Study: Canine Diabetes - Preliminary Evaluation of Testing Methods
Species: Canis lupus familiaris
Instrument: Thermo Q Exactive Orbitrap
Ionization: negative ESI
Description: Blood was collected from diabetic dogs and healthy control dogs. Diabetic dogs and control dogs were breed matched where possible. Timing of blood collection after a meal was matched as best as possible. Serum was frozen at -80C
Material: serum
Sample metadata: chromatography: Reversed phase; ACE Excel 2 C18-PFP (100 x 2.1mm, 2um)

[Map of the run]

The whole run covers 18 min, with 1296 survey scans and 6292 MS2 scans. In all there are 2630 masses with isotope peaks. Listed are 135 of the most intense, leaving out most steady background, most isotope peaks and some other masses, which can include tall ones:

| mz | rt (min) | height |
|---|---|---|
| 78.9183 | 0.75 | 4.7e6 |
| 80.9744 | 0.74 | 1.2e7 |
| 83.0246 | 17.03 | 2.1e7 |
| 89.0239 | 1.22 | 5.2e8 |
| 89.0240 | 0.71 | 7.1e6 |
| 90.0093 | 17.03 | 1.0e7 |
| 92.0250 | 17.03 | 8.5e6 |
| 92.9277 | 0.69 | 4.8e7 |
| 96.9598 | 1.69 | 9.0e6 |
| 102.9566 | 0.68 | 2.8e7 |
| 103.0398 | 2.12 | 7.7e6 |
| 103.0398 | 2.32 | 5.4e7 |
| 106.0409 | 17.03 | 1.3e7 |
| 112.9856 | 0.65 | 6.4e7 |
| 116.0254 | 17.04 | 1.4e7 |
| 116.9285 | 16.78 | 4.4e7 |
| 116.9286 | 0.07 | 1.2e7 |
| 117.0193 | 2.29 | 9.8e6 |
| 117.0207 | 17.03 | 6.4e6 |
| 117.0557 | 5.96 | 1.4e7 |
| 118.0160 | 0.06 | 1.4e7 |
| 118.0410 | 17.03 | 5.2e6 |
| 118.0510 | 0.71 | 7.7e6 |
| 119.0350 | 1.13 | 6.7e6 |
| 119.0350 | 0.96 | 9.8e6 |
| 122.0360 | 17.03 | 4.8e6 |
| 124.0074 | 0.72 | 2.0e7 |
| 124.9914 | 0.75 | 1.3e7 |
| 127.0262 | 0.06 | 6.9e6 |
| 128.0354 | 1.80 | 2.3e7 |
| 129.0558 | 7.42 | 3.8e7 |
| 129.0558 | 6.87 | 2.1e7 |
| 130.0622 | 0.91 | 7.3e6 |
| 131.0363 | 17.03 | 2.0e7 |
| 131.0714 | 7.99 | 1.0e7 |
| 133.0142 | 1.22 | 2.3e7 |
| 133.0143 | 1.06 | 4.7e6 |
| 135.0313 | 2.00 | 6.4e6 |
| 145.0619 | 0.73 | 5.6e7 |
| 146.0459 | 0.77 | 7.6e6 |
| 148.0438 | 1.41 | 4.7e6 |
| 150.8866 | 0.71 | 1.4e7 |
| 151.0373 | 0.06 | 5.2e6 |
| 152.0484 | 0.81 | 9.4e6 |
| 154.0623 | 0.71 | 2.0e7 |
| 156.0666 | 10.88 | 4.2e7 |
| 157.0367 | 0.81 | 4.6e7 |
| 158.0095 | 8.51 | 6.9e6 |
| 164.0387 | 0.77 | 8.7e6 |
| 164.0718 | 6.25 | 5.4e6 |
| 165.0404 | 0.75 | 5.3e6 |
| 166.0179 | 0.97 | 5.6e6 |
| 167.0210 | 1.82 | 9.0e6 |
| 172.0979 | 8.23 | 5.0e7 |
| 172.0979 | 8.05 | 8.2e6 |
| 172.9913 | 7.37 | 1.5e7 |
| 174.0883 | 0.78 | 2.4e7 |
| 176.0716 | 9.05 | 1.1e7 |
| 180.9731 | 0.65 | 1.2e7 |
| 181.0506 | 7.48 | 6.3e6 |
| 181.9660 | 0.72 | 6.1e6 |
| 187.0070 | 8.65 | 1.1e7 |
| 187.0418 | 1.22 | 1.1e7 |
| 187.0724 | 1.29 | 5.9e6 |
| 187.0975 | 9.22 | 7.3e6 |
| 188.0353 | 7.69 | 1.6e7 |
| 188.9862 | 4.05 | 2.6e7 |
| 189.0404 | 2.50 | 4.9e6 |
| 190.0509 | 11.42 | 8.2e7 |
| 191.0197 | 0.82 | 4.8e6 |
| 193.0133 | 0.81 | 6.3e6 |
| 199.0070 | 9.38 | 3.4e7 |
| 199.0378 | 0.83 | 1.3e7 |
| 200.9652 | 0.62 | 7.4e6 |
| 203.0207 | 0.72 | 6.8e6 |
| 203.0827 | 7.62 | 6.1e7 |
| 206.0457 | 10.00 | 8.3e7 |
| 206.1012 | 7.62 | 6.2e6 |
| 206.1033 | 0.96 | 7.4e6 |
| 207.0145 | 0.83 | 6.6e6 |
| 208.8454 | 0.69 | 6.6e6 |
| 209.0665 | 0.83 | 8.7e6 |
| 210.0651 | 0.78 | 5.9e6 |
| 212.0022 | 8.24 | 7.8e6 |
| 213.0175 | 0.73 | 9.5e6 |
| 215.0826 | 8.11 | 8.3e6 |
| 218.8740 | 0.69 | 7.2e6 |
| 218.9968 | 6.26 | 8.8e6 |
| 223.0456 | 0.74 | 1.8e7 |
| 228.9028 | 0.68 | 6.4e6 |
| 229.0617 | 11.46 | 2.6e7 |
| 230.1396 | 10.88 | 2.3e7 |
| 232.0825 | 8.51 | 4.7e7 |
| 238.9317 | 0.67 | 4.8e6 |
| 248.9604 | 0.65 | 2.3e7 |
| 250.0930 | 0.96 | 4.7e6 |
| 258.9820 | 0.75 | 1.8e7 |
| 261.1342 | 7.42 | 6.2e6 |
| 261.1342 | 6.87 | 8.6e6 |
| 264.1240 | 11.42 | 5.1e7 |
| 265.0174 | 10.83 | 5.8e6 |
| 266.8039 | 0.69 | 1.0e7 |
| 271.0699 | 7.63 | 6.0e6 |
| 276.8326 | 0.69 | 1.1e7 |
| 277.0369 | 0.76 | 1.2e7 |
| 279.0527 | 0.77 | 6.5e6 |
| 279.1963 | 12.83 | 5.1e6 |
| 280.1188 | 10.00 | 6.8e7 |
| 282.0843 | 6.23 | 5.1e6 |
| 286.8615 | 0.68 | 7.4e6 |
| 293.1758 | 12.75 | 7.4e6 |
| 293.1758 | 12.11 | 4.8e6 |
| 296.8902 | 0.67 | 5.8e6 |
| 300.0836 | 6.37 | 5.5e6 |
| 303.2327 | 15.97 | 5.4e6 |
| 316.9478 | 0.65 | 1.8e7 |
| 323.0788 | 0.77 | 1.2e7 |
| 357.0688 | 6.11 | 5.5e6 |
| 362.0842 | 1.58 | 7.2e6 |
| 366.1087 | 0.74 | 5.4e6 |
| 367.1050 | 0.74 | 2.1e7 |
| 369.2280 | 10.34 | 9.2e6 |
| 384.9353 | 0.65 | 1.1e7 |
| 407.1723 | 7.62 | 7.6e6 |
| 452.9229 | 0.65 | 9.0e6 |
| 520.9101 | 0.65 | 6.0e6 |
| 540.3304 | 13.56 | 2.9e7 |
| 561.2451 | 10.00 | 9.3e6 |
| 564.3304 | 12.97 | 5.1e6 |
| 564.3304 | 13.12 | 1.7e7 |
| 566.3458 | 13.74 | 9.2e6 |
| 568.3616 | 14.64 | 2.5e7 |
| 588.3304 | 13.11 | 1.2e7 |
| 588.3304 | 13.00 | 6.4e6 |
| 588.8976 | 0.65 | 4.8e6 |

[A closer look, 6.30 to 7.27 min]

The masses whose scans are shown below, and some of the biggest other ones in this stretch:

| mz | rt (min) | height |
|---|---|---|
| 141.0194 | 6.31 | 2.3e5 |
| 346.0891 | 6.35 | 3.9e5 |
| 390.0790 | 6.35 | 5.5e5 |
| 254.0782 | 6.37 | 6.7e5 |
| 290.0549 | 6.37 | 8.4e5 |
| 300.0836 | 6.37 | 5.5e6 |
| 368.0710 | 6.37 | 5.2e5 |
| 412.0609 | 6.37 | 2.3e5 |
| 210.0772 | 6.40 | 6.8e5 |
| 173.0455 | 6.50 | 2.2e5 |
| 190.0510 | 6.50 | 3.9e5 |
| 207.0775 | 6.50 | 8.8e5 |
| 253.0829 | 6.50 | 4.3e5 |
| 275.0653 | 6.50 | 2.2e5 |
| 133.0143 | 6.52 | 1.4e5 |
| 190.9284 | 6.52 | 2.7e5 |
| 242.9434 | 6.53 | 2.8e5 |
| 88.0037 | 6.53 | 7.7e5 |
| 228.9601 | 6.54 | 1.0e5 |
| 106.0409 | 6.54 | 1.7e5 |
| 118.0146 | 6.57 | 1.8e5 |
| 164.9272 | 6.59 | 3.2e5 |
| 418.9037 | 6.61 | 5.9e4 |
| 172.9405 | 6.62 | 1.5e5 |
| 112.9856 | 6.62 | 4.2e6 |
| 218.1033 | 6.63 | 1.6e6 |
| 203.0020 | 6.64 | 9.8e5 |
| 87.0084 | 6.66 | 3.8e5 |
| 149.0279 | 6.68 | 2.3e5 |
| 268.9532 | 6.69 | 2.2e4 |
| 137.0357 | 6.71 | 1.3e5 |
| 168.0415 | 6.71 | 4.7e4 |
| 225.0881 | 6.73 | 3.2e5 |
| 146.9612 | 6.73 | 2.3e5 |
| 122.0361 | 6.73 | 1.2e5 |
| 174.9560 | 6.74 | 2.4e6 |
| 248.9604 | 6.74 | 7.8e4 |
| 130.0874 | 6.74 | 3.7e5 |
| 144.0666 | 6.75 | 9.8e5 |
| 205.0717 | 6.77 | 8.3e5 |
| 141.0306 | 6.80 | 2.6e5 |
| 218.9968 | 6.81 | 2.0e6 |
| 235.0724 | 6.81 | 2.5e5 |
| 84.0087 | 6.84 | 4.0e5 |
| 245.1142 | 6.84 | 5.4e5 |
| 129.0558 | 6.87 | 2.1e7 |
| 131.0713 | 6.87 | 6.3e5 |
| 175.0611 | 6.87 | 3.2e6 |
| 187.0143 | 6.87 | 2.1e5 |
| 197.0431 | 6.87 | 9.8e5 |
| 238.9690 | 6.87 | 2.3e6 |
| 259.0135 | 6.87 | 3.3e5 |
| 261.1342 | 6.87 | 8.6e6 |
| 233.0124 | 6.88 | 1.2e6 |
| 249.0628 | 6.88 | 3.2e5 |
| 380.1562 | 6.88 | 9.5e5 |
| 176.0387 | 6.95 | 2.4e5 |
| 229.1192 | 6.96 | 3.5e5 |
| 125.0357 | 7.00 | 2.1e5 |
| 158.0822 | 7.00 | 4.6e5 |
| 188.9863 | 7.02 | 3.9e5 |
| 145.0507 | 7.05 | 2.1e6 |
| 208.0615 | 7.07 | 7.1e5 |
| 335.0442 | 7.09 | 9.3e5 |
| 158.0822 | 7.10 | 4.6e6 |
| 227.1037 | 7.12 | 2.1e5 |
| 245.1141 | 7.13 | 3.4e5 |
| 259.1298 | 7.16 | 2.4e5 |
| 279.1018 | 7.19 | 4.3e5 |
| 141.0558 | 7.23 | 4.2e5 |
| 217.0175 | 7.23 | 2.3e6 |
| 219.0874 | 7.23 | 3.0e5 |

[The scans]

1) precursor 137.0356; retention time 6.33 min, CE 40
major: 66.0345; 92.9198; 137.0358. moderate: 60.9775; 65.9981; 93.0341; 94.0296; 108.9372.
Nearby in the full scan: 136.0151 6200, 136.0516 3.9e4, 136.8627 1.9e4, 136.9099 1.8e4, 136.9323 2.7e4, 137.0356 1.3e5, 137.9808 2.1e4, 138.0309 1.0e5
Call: Composition C6H5N2O2-; not identified further. Estimated probability 0.98.
Peak assignments: 65.9981: C3NO- (loss of C3H5NO) | 66.0345: C4H4N- (loss of C2HNO2) | 94.0296: C5H4NO- (loss of HNCO) | 137.0358: C6H5N2O2- precursor

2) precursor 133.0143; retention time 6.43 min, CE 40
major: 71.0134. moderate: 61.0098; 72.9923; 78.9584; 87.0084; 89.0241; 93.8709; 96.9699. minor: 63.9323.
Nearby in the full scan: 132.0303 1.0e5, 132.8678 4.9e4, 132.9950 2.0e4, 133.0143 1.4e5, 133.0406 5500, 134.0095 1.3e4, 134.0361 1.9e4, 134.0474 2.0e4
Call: Composition C4H5O5-; not identified further. Estimated probability 1.00.
Peak assignments: 71.0134: C3H3O2- (loss of CH2O3) | 72.9923: C2HO3- (loss of C2H4O2) | 87.0084: C3H3O3- (loss of CH2O2) | 89.0241: C3H5O3- (loss of CO2)

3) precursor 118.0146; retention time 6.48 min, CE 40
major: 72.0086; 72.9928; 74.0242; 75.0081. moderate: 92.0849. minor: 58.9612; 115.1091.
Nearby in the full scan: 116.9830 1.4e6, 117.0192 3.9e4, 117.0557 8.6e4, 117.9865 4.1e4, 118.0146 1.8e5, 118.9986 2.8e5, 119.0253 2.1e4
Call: Composition C3H4NO4-; not identified further. Estimated probability 1.00.
Peak assignments: 72.0086: C2H2NO2- (loss of CH2O2) | 72.9928: C2HO3- (loss of CH3NO) | 74.0242: C2H4NO2- (loss of CO2) | 75.0081: C2H3O3- (loss of HNCO)

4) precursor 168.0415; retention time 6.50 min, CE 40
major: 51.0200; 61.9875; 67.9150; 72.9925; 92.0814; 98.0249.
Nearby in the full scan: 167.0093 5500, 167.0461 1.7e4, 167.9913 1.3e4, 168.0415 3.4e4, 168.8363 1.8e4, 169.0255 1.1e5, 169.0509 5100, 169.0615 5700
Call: Tentative composition C6H6N3O3-. Another ion of the same compound would help confirm this. Estimated probability 0.80.
Peak assignments: 72.9925: C2HO3- (loss of C4H5N3) | 98.0249: C4H4NO2- (loss of C2H2N2O)

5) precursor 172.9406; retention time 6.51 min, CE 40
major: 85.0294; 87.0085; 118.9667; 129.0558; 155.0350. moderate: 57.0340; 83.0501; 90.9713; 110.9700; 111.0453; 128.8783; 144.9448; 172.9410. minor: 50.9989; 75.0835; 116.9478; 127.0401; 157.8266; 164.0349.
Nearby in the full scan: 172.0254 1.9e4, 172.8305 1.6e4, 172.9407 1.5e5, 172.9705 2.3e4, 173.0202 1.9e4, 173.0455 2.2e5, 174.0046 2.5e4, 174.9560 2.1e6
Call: Reads as inorganic or metal-containing ion. This scan alone may not settle the call. Estimated probability 0.78. The spectrum may be mixed.

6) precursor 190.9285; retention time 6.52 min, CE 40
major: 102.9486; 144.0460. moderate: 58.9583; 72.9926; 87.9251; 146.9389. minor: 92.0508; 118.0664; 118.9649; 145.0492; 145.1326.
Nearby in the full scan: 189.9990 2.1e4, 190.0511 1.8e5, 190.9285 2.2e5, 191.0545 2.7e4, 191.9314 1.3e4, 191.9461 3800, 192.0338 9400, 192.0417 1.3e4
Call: Reads as inorganic or metal-containing ion. Estimated probability 0.80.

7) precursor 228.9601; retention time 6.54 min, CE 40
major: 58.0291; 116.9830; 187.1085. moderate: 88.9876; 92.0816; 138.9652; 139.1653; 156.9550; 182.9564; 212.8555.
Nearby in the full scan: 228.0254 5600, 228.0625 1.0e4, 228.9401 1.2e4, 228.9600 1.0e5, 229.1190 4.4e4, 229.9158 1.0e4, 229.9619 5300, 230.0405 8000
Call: Reads as inorganic or metal-containing ion. This scan alone may not settle the call. Estimated probability 0.78.

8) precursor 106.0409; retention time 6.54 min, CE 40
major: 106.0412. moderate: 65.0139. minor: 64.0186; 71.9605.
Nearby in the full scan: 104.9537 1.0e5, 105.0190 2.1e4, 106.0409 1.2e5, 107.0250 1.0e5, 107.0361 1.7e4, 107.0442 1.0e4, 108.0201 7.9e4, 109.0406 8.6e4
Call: Ion C5H4N3-, likely [M-H]- of C5H5N3; structure open. Estimated probability 0.92.
Peak assignments: 64.0186: C4H2N- (loss of CH2N2) | 65.0139: C3HN2- (loss of C2H3N) | 106.0412: C5H4N3- precursor

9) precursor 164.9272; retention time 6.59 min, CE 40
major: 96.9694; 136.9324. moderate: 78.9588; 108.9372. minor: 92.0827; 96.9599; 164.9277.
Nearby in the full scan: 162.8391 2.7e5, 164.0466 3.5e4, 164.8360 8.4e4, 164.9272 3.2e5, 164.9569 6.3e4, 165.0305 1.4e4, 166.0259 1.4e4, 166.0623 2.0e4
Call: Reads as inorganic or metal-containing ion. Estimated probability 0.80.

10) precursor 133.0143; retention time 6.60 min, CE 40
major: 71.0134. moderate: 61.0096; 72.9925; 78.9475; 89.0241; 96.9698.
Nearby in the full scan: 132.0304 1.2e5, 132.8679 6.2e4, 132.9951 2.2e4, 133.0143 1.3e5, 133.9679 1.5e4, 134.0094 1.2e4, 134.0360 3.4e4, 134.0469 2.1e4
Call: Composition C4H5O5-; not identified further. Estimated probability 1.00.
Peak assignments: 71.0134: C3H3O2- (loss of CH2O3) | 72.9925: C2HO3- (loss of C2H4O2) | 89.0241: C3H5O3- (loss of CO2)

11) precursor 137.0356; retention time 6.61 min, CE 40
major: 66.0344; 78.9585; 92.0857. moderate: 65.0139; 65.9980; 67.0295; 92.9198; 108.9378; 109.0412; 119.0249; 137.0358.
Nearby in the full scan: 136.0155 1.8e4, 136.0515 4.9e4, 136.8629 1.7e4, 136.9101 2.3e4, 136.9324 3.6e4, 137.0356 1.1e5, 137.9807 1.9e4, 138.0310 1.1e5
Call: Composition C6H5N2O2-; not identified further.

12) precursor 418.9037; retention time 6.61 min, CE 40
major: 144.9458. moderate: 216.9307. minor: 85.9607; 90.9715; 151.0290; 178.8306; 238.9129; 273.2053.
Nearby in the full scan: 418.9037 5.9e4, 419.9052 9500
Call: Reads as inorganic or metal-containing ion. Estimated probability 0.80.

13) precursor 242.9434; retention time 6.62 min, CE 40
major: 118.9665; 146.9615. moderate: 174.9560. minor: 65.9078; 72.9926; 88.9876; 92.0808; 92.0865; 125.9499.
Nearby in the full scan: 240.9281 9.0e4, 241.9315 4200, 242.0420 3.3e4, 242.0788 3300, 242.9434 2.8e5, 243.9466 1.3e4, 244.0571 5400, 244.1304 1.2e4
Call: Reads as inorganic or metal-containing ion. Estimated probability 0.80.

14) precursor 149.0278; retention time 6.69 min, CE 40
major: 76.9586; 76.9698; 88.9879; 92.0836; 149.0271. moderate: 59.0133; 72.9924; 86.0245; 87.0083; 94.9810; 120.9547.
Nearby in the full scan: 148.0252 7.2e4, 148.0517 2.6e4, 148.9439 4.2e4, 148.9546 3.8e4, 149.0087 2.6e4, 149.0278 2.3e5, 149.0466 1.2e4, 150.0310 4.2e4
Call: No confident formula. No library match.

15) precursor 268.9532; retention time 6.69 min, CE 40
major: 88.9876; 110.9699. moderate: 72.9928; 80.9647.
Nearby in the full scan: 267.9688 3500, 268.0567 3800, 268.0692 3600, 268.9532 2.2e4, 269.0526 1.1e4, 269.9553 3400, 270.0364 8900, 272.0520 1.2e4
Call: Reads as inorganic or metal-containing ion. Estimated probability 0.65.

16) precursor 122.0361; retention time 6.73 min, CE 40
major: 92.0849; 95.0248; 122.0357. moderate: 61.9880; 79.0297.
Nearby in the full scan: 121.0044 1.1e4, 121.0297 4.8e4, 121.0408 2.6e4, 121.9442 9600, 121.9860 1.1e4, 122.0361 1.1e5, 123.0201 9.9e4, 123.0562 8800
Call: Tentative composition C5H4N3O-. This scan alone may not settle the call. Estimated probability 0.82.
Peak assignments: 79.0297: C4H3N2- (loss of HNCO) | 95.0248: C4H3N2O- (loss of HCN) | 122.0357: C5H4N3O- precursor

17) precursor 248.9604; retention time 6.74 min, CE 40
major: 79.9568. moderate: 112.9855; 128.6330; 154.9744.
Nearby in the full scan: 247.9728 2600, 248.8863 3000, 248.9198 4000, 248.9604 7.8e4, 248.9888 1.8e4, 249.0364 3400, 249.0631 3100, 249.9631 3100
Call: Reads as inorganic or metal-containing ion. This scan alone may not settle the call. Estimated probability 0.78.

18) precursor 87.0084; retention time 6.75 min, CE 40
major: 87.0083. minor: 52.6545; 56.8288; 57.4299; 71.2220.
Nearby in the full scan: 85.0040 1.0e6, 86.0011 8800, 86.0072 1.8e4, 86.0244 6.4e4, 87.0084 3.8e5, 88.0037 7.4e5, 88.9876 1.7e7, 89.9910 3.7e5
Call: Tentative composition C3H3O3-. Another ion of the same compound would help confirm this.

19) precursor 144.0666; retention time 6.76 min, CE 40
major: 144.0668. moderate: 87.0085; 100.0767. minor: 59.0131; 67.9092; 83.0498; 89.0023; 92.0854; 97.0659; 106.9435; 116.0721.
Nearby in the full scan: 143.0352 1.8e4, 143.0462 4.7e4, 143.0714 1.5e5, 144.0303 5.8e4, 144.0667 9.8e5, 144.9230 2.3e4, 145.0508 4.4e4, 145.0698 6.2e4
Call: Ion C6H10NO3-, likely [M-H]- of C6H11NO3; structure open. Estimated probability 0.83.
Chance of each structure for C6H11NO3 [M-H]-: 4-amino-2-oxohexanoic acid, CCC(N)CC(=O)C(=O)O 22% | none of these 78%
Peak assignments: 59.0131: C2H3O2- (loss of C4H7NO) | 83.0498: C5H7O- (loss of CH3NO2) | 87.0085: C3H3O3- (loss of C3H7N) | 100.0767: C5H10NO- (loss of CO2) | 116.0721: C5H10NO2- (loss of CO) | 144.0668: C6H10NO3- precursor

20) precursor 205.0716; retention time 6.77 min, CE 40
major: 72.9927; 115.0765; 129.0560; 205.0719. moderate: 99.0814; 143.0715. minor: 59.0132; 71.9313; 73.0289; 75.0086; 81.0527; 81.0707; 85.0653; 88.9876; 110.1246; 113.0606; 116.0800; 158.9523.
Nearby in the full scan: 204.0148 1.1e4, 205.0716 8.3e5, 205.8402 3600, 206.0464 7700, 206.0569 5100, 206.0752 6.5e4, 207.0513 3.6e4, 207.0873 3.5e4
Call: Ion C8H13O6-, likely [M-H]- of C8H14O6; structure open. Estimated probability 0.99.
Peak assignments: 72.9927: C2HO3- | 81.0707: C6H9- | 99.0814: C6H11O- | 115.0765: C6H11O2- (loss of C2H2O4) | 129.0560: C6H9O3- (loss of C2H4O3) | 143.0715: C7H11O3- (loss of CH2O3) | 205.0719: C8H13O6- precursor

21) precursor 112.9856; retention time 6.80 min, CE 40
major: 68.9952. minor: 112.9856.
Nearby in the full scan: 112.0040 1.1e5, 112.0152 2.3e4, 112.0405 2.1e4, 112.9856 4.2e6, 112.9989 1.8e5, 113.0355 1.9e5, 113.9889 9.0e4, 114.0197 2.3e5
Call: Likely Trifluoroacetic acid, O=C(O)C(F)(F)F (C2HF3O2, [M-H]-). Estimated probability 0.77. Class: Carboxylic acids and derivatives. This scan alone may not settle the call.
Chance of each structure for C2HF3O2 [M-H]-: Trifluoroacetic acid, O=C(O)C(F)(F)F 77% | none of these 23%
Peak assignments: 68.9952: CF3- (loss of CO2) | 112.9856: C2F3O2- precursor

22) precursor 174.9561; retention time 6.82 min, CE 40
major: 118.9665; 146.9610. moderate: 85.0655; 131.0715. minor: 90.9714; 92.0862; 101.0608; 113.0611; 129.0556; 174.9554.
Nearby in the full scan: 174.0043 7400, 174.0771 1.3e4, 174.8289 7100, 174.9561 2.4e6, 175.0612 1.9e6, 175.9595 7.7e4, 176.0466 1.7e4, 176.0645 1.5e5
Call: Likely calcium adduct ion: CaC3H3O6-. Estimated probability 0.89.

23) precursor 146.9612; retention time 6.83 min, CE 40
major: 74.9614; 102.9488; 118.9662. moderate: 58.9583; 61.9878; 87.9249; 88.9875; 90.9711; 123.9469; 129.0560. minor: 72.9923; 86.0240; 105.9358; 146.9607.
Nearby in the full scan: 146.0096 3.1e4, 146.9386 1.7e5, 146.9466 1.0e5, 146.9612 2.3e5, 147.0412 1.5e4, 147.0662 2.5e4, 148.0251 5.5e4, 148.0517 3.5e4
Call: Reads as inorganic or metal-containing ion. Estimated probability 0.80. The spectrum may be mixed.

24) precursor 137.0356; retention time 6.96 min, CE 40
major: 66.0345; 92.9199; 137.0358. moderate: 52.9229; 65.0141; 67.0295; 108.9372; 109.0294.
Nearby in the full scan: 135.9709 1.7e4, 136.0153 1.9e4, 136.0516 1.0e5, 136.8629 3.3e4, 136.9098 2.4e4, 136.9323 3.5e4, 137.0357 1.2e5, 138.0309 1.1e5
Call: Composition C6H5N2O2-; not identified further. The spectrum may be mixed.

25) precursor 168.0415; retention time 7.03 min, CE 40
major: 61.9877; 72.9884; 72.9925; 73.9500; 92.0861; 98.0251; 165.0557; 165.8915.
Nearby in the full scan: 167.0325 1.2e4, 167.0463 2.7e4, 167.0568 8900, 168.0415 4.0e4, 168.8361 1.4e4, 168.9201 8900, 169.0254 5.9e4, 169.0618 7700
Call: Tentative composition C6H6N3O3-. This scan alone may not settle the call. Much of the strong signal is not assigned to this ion.

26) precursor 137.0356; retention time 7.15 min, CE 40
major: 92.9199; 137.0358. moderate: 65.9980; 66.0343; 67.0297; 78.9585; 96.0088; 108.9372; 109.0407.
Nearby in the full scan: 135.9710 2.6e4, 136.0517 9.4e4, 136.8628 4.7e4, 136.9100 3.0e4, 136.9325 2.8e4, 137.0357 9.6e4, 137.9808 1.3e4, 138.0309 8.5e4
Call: Composition C6H5N2O2-; not identified further. The spectrum may be mixed.

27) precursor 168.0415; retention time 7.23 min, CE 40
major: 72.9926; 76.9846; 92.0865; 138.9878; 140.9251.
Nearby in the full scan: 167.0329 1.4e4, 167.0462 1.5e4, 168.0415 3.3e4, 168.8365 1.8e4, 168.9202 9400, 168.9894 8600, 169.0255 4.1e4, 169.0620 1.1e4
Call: Tentative composition C6H6N3O3-. This scan alone may not settle the call. Much of the strong signal is not assigned to this ion. The spectrum may be mixed.

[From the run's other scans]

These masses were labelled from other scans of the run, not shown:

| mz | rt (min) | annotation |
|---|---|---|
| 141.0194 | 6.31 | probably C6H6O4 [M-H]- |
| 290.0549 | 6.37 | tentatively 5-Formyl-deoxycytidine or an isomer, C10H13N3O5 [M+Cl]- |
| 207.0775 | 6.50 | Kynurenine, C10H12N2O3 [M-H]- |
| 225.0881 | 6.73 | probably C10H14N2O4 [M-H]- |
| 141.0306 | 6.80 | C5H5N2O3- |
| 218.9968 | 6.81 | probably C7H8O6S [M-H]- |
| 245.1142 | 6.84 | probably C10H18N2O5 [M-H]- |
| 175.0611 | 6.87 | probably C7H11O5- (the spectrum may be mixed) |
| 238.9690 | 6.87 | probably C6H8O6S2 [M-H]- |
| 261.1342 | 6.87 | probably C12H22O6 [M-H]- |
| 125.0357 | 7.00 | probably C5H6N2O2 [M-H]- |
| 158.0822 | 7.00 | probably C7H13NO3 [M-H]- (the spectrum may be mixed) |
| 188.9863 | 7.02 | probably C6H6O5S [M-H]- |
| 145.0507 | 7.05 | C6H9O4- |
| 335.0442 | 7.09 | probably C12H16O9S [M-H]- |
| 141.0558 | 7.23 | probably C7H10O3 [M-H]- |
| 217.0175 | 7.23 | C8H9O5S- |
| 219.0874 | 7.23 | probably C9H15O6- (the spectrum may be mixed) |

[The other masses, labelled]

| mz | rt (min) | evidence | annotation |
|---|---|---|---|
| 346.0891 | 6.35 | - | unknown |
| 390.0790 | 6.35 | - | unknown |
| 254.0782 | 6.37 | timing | probably [M-H]- of the molecule that gives 290.0549 (tentatively 5-Formyl-deoxycytidine or an isomer) |
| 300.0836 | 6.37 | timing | probably [M+HCOO]- of the molecule that gives 290.0549 (tentatively 5-Formyl-deoxycytidine or an isomer) |
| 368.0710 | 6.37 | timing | probably [M+CF3COO]- of the molecule that gives 290.0549 (tentatively 5-Formyl-deoxycytidine or an isomer) |
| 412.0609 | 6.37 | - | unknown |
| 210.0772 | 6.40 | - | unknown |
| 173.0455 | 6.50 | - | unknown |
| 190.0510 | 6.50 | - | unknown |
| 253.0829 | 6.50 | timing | probably [M+HCOO]- of the molecule that gives 207.0775 (Kynurenine) |
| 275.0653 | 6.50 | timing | probably [M-H+HCOONa]- of the molecule that gives 207.0775 (Kynurenine) |
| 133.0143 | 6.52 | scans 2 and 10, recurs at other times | C4H5O5- (perhaps background, or a peak's tail) |
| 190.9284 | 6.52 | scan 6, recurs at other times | probably an inorganic or metal-containing ion (perhaps background, or a peak's tail) |
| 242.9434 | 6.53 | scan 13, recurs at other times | probably an inorganic or metal-containing ion (perhaps background, or a peak's tail) |
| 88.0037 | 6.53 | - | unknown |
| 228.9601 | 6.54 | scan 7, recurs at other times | probably an inorganic or metal-containing ion (perhaps background, or a peak's tail) |
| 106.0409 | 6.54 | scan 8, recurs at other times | probably C5H5N3 [M-H]- (perhaps background, or a peak's tail) |
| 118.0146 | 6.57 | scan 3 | C3H4NO4- |
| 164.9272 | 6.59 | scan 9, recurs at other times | probably an inorganic or metal-containing ion (perhaps background, or a peak's tail) |
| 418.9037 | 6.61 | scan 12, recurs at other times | probably an inorganic or metal-containing ion (perhaps background, or a peak's tail) |
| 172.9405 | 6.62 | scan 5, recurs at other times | probably an inorganic or metal-containing ion (perhaps background, or a peak's tail) |
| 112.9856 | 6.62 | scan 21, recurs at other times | likely Trifluoroacetic acid, C2HF3O2 [M-H]-, usually a lab contaminant (perhaps background, or a peak's tail) |
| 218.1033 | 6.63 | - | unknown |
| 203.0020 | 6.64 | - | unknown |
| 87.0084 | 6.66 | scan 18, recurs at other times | tentatively C3H3O3- (perhaps background, or a peak's tail) |
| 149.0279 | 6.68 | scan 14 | unknown |
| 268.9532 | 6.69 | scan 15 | probably an inorganic or metal-containing ion |
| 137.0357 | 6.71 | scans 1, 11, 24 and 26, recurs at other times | C6H5N2O2- (perhaps background, or a peak's tail) |
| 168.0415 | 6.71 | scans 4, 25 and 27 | tentatively C6H6N3O3- |
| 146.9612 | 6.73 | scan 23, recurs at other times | probably an inorganic or metal-containing ion (perhaps background, or a peak's tail) |
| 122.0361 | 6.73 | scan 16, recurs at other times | tentatively C5H4N3O- (perhaps background, or a peak's tail) |
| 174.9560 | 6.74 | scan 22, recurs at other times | probably a calcium adduct ion (perhaps background, or a peak's tail) |
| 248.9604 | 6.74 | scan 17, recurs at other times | probably an inorganic or metal-containing ion (perhaps background, or a peak's tail) |
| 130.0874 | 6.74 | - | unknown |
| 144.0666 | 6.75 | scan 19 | probably C6H11NO3 [M-H]- |
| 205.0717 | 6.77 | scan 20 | probably C8H14O6 [M-H]- |
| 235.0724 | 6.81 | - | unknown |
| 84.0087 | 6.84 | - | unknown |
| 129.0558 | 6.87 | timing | probably [M-H]- of the molecule that gives 175.0611 (C6H10O3) |
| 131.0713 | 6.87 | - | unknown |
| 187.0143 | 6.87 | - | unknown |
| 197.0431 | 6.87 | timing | probably [M-H+HCOONa]- of the molecule that gives 175.0611 (C6H10O3) |
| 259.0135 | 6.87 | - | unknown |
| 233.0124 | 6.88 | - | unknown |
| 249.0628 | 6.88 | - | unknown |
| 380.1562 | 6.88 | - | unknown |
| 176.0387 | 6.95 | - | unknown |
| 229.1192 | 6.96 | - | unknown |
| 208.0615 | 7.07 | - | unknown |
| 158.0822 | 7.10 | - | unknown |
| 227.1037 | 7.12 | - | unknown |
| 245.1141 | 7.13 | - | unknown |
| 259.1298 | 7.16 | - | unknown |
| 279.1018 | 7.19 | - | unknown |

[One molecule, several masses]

- At 6.37 min, 4 masses probably come from one molecule, tentatively 5-Formyl-deoxycytidine or an isomer (C10H13N3O5): 290.0549 [M+Cl]-, 254.0782 [M-H]-, 300.0836 [M+HCOO]- and 368.0710 [M+CF3COO]-.
- At 6.50 min, 3 masses probably come from one molecule, Kynurenine (C10H12N2O3): 207.0775 [M-H]-, 253.0829 [M+HCOO]- and 275.0653 [M-H+HCOONa]-.
- At 6.87 min, 3 masses probably come from one molecule, C6H10O3: 175.0611 [M+HCOO]-, 129.0558 [M-H]- and 197.0431 [M-H+HCOONa]-.